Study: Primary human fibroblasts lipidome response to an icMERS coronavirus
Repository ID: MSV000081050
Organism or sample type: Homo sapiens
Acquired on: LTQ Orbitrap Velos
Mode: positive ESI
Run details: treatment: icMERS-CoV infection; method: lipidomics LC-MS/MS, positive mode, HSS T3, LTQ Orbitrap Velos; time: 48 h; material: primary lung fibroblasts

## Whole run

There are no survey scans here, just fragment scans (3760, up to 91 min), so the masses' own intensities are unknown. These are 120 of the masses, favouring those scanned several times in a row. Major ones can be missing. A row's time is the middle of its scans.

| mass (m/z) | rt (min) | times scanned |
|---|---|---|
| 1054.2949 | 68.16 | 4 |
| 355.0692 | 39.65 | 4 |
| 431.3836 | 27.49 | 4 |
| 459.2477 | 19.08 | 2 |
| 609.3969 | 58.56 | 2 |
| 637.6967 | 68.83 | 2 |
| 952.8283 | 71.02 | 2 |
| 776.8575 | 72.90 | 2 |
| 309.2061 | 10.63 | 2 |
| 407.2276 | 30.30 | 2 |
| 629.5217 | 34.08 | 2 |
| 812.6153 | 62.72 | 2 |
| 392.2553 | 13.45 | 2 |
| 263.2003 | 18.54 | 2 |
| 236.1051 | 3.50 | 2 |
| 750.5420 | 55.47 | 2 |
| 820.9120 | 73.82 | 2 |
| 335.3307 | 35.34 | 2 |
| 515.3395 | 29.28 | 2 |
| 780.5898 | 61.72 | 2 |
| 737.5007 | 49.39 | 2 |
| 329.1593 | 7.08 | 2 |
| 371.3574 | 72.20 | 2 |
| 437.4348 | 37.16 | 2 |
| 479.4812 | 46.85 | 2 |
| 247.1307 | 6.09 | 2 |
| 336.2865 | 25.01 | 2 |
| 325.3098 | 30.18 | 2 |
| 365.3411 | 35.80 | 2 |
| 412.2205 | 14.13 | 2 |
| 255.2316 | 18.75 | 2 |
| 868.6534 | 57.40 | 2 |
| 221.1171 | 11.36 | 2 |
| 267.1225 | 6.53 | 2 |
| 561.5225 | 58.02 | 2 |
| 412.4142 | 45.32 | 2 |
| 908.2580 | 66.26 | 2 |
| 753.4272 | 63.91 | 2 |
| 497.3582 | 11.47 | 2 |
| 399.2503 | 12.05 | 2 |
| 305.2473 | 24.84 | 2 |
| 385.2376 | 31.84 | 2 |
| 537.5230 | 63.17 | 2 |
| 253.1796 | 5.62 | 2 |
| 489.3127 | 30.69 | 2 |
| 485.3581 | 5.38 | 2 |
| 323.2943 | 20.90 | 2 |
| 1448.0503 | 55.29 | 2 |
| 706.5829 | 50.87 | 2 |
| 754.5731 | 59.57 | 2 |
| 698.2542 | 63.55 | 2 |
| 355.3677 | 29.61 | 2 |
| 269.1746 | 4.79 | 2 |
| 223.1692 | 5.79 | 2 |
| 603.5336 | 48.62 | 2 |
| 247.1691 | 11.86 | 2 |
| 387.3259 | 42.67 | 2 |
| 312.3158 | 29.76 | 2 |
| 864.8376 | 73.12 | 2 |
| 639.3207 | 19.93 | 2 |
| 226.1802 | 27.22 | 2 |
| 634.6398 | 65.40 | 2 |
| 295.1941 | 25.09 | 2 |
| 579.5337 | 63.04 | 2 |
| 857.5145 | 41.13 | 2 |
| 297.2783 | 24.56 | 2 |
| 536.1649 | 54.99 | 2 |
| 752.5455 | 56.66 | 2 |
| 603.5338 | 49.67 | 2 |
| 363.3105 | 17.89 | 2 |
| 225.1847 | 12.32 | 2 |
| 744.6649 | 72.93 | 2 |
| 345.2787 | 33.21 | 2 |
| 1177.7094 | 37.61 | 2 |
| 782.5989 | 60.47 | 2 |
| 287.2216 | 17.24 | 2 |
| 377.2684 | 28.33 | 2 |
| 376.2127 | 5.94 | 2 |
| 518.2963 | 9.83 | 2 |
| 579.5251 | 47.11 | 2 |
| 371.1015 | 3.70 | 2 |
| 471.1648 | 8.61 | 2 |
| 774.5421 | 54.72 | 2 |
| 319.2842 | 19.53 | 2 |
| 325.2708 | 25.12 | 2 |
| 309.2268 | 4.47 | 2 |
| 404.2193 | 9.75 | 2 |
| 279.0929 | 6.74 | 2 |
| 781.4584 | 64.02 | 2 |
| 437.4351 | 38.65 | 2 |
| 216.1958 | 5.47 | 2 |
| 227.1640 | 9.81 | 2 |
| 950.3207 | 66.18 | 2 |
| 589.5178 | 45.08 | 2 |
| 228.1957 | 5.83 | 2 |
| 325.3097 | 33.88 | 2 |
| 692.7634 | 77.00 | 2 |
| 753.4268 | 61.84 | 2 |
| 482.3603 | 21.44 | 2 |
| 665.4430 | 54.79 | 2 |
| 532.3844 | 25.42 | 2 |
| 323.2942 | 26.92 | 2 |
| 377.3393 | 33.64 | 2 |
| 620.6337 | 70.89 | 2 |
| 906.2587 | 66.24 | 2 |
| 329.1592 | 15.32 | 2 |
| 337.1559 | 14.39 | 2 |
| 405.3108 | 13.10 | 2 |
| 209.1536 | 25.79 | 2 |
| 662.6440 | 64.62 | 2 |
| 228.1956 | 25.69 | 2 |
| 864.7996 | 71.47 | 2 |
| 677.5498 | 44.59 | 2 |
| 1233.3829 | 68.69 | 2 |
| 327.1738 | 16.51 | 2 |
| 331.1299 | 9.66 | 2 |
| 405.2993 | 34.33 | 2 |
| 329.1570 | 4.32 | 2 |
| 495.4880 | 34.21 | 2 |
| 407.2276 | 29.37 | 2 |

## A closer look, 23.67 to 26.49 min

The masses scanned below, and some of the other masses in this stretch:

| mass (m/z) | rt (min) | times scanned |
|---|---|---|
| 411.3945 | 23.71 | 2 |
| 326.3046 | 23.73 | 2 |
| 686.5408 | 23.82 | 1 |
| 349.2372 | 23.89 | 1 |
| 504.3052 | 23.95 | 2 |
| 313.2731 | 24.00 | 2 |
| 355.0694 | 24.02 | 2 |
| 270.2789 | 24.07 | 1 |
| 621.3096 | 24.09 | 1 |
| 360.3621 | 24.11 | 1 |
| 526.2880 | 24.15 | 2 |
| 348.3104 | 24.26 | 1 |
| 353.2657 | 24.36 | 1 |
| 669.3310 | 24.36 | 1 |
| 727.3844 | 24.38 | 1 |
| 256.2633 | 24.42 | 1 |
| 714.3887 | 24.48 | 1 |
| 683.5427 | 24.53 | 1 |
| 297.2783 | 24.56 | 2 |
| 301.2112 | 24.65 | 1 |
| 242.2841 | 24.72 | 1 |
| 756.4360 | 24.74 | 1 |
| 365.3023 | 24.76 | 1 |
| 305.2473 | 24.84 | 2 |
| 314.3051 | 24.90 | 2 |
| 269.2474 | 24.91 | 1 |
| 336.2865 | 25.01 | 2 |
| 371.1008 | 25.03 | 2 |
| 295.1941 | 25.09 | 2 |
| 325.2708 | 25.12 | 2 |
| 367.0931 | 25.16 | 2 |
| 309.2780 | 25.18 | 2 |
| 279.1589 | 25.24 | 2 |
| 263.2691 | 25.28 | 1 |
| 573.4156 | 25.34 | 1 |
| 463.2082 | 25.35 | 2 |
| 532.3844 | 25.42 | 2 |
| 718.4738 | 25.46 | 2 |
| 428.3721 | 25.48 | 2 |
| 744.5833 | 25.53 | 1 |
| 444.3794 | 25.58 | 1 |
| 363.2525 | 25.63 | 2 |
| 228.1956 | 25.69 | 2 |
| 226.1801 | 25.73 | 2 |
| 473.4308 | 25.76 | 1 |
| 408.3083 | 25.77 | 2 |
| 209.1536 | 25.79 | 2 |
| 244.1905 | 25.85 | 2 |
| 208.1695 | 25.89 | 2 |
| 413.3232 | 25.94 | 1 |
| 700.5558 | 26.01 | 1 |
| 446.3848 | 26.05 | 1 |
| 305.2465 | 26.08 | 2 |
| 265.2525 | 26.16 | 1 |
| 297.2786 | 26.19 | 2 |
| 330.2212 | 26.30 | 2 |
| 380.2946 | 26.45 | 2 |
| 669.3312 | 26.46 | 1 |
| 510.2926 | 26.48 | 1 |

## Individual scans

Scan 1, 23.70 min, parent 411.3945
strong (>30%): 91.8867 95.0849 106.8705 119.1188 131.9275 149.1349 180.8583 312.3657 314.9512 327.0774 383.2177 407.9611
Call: Best ion formula, uncertain: C25H51N2O2+. This scan alone may not settle the call.

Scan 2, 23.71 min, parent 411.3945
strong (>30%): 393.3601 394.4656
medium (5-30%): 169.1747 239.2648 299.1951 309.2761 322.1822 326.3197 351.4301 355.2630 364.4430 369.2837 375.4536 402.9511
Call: Best ion formula, uncertain: C25H51N2O2+. This scan alone may not settle the call. Much of the strong signal is not assigned to this ion.

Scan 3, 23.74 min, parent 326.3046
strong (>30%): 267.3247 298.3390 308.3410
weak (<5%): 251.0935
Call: Best ion formula, uncertain: C20H40NO2+. Much of the strong signal is not assigned to this ion.

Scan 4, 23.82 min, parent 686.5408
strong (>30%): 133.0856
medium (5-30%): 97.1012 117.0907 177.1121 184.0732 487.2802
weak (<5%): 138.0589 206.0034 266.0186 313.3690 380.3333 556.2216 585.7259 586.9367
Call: C35H76NO11+; most likely C35H72O11 as [M+NH4]+. No structure assigned.
Chance of each structure for C35H72O11 [M+NH4]+: CCCCCCCCCCCCCCCOCCOCCOCCOCCOCCOCCOCCOCCOCCOCCO, p=0.10; CCCCCCCCCCOCCOCCOCCOCCOCCOCCOCCOCCOCCOCCOCCCCC, p=0.04; CCCCCCCCCCCCCOCCOCC(CC)OCCOCCOCCOCCOCCOCCOCCOCCO, p=0.04; CCCCCCCCOCCOCCOCCOCCOCCOCCOCCOCCOCCOCCOCCCCCCC, p=0.03; not listed, p=0.79
Peak formulas, by exact mass: 177.1121 C8H17O4+; 133.0856 C6H13O3+; 117.0907 C6H13O2+; 97.1012 C7H13+

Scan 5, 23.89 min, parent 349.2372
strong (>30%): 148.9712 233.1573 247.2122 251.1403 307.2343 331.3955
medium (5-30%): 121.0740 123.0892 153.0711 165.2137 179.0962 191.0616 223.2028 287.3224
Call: Best ion formula, uncertain: C21H33O4+. This scan alone may not settle the call. Much of the strong signal is not assigned to this ion.

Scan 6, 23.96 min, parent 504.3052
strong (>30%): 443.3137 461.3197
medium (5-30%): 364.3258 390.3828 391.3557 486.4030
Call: Best ion formula, uncertain: C23H48NNaO7P+. Much of the strong signal is not assigned to this ion.

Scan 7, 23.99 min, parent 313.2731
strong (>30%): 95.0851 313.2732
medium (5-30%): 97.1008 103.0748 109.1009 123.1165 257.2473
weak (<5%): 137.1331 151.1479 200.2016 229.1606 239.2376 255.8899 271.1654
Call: Likely the lipid MG 16:0 (C19H38O4, [M+H-H2O]+).
Peak formulas, by exact mass: 313.2732 C19H37O3+ precursor; 257.2473 C16H33O2+; 239.2376 C16H31O+; 151.1479 C11H19+; 137.1331 C10H17+; 123.1165 C9H15+; 109.1009 C8H13+; 103.0748 C5H11O2+; 97.1008 C7H13+; 95.0851 C7H11+

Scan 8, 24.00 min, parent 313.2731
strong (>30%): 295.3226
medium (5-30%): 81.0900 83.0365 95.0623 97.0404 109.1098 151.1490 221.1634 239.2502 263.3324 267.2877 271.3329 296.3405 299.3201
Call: Ion formula C19H37O3+; adduct and structure open. This scan alone may not settle the call. Much of the strong signal is not assigned to this ion.

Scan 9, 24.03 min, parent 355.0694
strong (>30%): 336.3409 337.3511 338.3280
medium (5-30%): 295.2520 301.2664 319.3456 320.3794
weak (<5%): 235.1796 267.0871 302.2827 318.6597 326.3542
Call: Likely siloxane background ion. This scan alone may not settle the call.

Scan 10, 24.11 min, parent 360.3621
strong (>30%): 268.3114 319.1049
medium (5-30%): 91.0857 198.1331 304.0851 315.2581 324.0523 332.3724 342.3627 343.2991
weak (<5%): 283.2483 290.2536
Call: Ion formula C25H46N+; adduct and structure open.

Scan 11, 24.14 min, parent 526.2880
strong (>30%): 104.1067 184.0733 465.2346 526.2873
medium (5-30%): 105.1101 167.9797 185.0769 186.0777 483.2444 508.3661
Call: Small ions: 104.1067 C5H14NO+. Often a marker: 104.1067 (choline); isomers are possible. Tentative formulas, best first: C27H41N3NaO6+ 0.11.

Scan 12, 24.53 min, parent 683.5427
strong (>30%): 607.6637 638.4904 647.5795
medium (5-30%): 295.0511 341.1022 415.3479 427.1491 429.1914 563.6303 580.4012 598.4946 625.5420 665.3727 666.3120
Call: Unknown.

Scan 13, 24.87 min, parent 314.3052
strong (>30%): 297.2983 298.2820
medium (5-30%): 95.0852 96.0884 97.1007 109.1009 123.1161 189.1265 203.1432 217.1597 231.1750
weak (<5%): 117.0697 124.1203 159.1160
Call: Ion formula C19H40NO2+; adduct and structure open. This scan alone may not settle the call. Much of the strong signal is not assigned to this ion.

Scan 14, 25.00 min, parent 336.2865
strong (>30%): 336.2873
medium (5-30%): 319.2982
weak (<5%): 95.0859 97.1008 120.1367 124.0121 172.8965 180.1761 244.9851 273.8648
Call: Best ion formula, uncertain: C19H39NNaO2+. Another ion of the same compound would help confirm this.

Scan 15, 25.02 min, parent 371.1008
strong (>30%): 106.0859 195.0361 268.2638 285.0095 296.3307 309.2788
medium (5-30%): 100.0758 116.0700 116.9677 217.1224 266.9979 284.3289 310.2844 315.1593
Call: Likely siloxane background ion. This scan alone may not settle the call.

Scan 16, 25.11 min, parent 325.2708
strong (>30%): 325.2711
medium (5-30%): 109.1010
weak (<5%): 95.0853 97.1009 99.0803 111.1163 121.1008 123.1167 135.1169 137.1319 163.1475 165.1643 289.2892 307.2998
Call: Small ions: 123.1167 C9H15+, 121.1008 C9H13+, 111.1163 C8H15+, 109.1010 C8H13+, 99.0803 C6H11O+, 97.1009 C7H13+, 95.0853 C7H11+.

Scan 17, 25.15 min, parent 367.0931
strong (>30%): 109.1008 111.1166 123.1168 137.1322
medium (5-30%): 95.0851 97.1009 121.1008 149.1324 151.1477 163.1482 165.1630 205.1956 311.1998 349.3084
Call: Small ions: 165.1630 C12H21+, 163.1482 C12H19+, 151.1477 C11H19+, 149.1324 C11H17+, 137.1322 C10H17+, 123.1168 C9H15+, 121.1008 C9H13+, 111.1166 C8H15+, 109.1008 C8H13+, 97.1009 C7H13+, 95.0851 C7H11+.

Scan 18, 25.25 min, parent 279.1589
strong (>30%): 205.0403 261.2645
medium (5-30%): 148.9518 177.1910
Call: Ion formula C16H23O4+; adduct and structure open. This scan alone may not settle the call. Much of the strong signal is not assigned to this ion.

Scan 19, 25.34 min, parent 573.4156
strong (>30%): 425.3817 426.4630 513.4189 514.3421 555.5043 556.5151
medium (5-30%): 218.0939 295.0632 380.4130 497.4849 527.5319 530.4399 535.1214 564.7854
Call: Losses from the precursor: C3H9N to 514.3421.

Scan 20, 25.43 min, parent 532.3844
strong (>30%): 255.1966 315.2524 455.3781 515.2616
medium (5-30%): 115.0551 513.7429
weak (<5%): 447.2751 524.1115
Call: Ion formula C28H54NO8+; adduct and structure open. This scan alone may not settle the call.

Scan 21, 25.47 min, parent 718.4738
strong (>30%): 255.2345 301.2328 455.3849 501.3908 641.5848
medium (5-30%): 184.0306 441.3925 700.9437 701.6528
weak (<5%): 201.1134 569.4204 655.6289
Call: Best ion formula, uncertain: C37H68NO12+. This scan alone may not settle the call. Much of the strong signal is not assigned to this ion.

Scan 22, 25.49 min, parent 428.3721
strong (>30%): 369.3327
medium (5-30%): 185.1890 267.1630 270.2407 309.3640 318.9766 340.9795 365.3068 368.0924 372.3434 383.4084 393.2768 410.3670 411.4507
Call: Best ion formula, uncertain: C25H50NO4+.

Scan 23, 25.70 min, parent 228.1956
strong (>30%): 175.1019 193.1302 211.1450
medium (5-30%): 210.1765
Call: Best ion formula, uncertain: C13H26NO2+. This scan alone may not settle the call. Much of the strong signal is not assigned to this ion.

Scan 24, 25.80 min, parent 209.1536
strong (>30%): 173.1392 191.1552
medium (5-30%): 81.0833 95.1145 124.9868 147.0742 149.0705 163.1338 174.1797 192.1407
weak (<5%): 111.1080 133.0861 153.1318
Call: Ion formula C13H21O2+; adduct and structure open. This scan alone may not settle the call. Much of the strong signal is not assigned to this ion.

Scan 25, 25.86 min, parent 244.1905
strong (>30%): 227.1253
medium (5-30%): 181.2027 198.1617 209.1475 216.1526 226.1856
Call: Best ion formula, uncertain: C13H26NO3+. This scan alone may not settle the call. Much of the strong signal is not assigned to this ion.

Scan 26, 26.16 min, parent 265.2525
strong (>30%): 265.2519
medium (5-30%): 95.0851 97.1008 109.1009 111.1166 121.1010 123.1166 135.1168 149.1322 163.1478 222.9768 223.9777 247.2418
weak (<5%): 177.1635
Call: Likely the lipid FA 18:1 (C18H34O2, [M+H-H2O]+).
Peak formulas, by exact mass: 265.2519 C18H33O+ precursor; 247.2418 C18H31+; 177.1635 C13H21+; 163.1478 C12H19+; 149.1322 C11H17+; 135.1168 C10H15+; 123.1166 C9H15+; 121.1010 C9H13+; 111.1166 C8H15+; 109.1009 C8H13+; 97.1008 C7H13+; 95.0851 C7H11+

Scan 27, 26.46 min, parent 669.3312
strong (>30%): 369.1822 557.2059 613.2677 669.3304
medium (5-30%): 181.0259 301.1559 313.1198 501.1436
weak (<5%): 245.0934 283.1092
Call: Losses from the precursor: C4H8 to 613.2677. Tentative formulas, best first: C41H46N2NaO5+ 0.15.

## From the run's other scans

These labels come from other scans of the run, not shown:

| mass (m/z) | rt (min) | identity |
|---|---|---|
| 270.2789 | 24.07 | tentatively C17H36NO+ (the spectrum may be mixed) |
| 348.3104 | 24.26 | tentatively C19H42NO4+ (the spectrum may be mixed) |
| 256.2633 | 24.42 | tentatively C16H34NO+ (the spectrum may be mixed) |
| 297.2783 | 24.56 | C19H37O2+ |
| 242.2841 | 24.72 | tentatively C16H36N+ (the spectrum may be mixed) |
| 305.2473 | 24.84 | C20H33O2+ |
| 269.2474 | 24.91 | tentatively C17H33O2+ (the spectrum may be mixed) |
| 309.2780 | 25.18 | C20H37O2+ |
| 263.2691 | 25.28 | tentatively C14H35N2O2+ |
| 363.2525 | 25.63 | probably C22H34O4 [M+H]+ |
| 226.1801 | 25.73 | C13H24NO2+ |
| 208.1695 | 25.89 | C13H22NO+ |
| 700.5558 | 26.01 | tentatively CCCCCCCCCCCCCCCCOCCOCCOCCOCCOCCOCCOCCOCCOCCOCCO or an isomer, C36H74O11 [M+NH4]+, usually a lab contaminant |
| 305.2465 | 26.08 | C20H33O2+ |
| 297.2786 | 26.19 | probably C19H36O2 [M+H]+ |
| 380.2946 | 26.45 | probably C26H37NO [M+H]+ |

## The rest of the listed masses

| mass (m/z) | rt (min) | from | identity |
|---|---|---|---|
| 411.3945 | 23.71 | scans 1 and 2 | tentatively C25H51N2O2+ |
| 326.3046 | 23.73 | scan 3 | tentatively C20H40NO2+ (the spectrum may be mixed) |
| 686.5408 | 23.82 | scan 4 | probably C35H72O11 [M+NH4]+ |
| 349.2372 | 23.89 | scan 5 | tentatively C21H33O4+ (the spectrum may be mixed) |
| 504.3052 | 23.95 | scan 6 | tentatively C23H48NNaO7P+ (the spectrum may be mixed) |
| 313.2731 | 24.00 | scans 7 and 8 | likely MG 16:0, C19H38O4 [M+H-H2O]+ |
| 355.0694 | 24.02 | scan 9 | probably a siloxane background ion |
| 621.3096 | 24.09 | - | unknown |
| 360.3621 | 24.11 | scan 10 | probably C25H46N+ |
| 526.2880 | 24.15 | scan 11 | unknown |
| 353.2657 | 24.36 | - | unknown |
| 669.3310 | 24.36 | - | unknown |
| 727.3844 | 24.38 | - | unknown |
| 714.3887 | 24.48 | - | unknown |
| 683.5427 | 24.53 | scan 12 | unknown |
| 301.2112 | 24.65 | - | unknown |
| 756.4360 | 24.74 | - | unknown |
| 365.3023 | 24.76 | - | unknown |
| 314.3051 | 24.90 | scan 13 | probably C19H40NO2+ (the spectrum may be mixed) |
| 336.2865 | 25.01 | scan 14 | tentatively C19H39NNaO2+ |
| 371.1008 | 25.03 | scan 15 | probably a siloxane background ion |
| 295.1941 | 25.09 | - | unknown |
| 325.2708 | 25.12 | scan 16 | unknown |
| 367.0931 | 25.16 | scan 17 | unknown |
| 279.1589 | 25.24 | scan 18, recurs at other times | probably C16H23O4+ (the spectrum may be mixed) (perhaps background, or a peak's tail) |
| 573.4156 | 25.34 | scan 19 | unknown |
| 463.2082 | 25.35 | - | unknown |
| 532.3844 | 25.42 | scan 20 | probably C28H54NO8+ |
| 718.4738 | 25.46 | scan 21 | tentatively C37H68NO12+ (the spectrum may be mixed) |
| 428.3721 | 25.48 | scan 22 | tentatively C25H50NO4+ |
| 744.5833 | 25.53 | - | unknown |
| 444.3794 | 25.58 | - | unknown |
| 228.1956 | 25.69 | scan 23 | tentatively C13H26NO2+ (the spectrum may be mixed) |
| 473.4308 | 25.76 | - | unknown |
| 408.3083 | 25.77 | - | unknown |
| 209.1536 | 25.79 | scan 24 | probably C13H21O2+ (the spectrum may be mixed) |
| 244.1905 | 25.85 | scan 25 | tentatively C13H26NO3+ (the spectrum may be mixed) |
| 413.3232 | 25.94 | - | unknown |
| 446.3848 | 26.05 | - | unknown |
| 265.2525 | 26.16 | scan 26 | likely FA 18:1, C18H34O2 [M+H-H2O]+ |
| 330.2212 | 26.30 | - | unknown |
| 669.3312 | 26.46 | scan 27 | unknown |
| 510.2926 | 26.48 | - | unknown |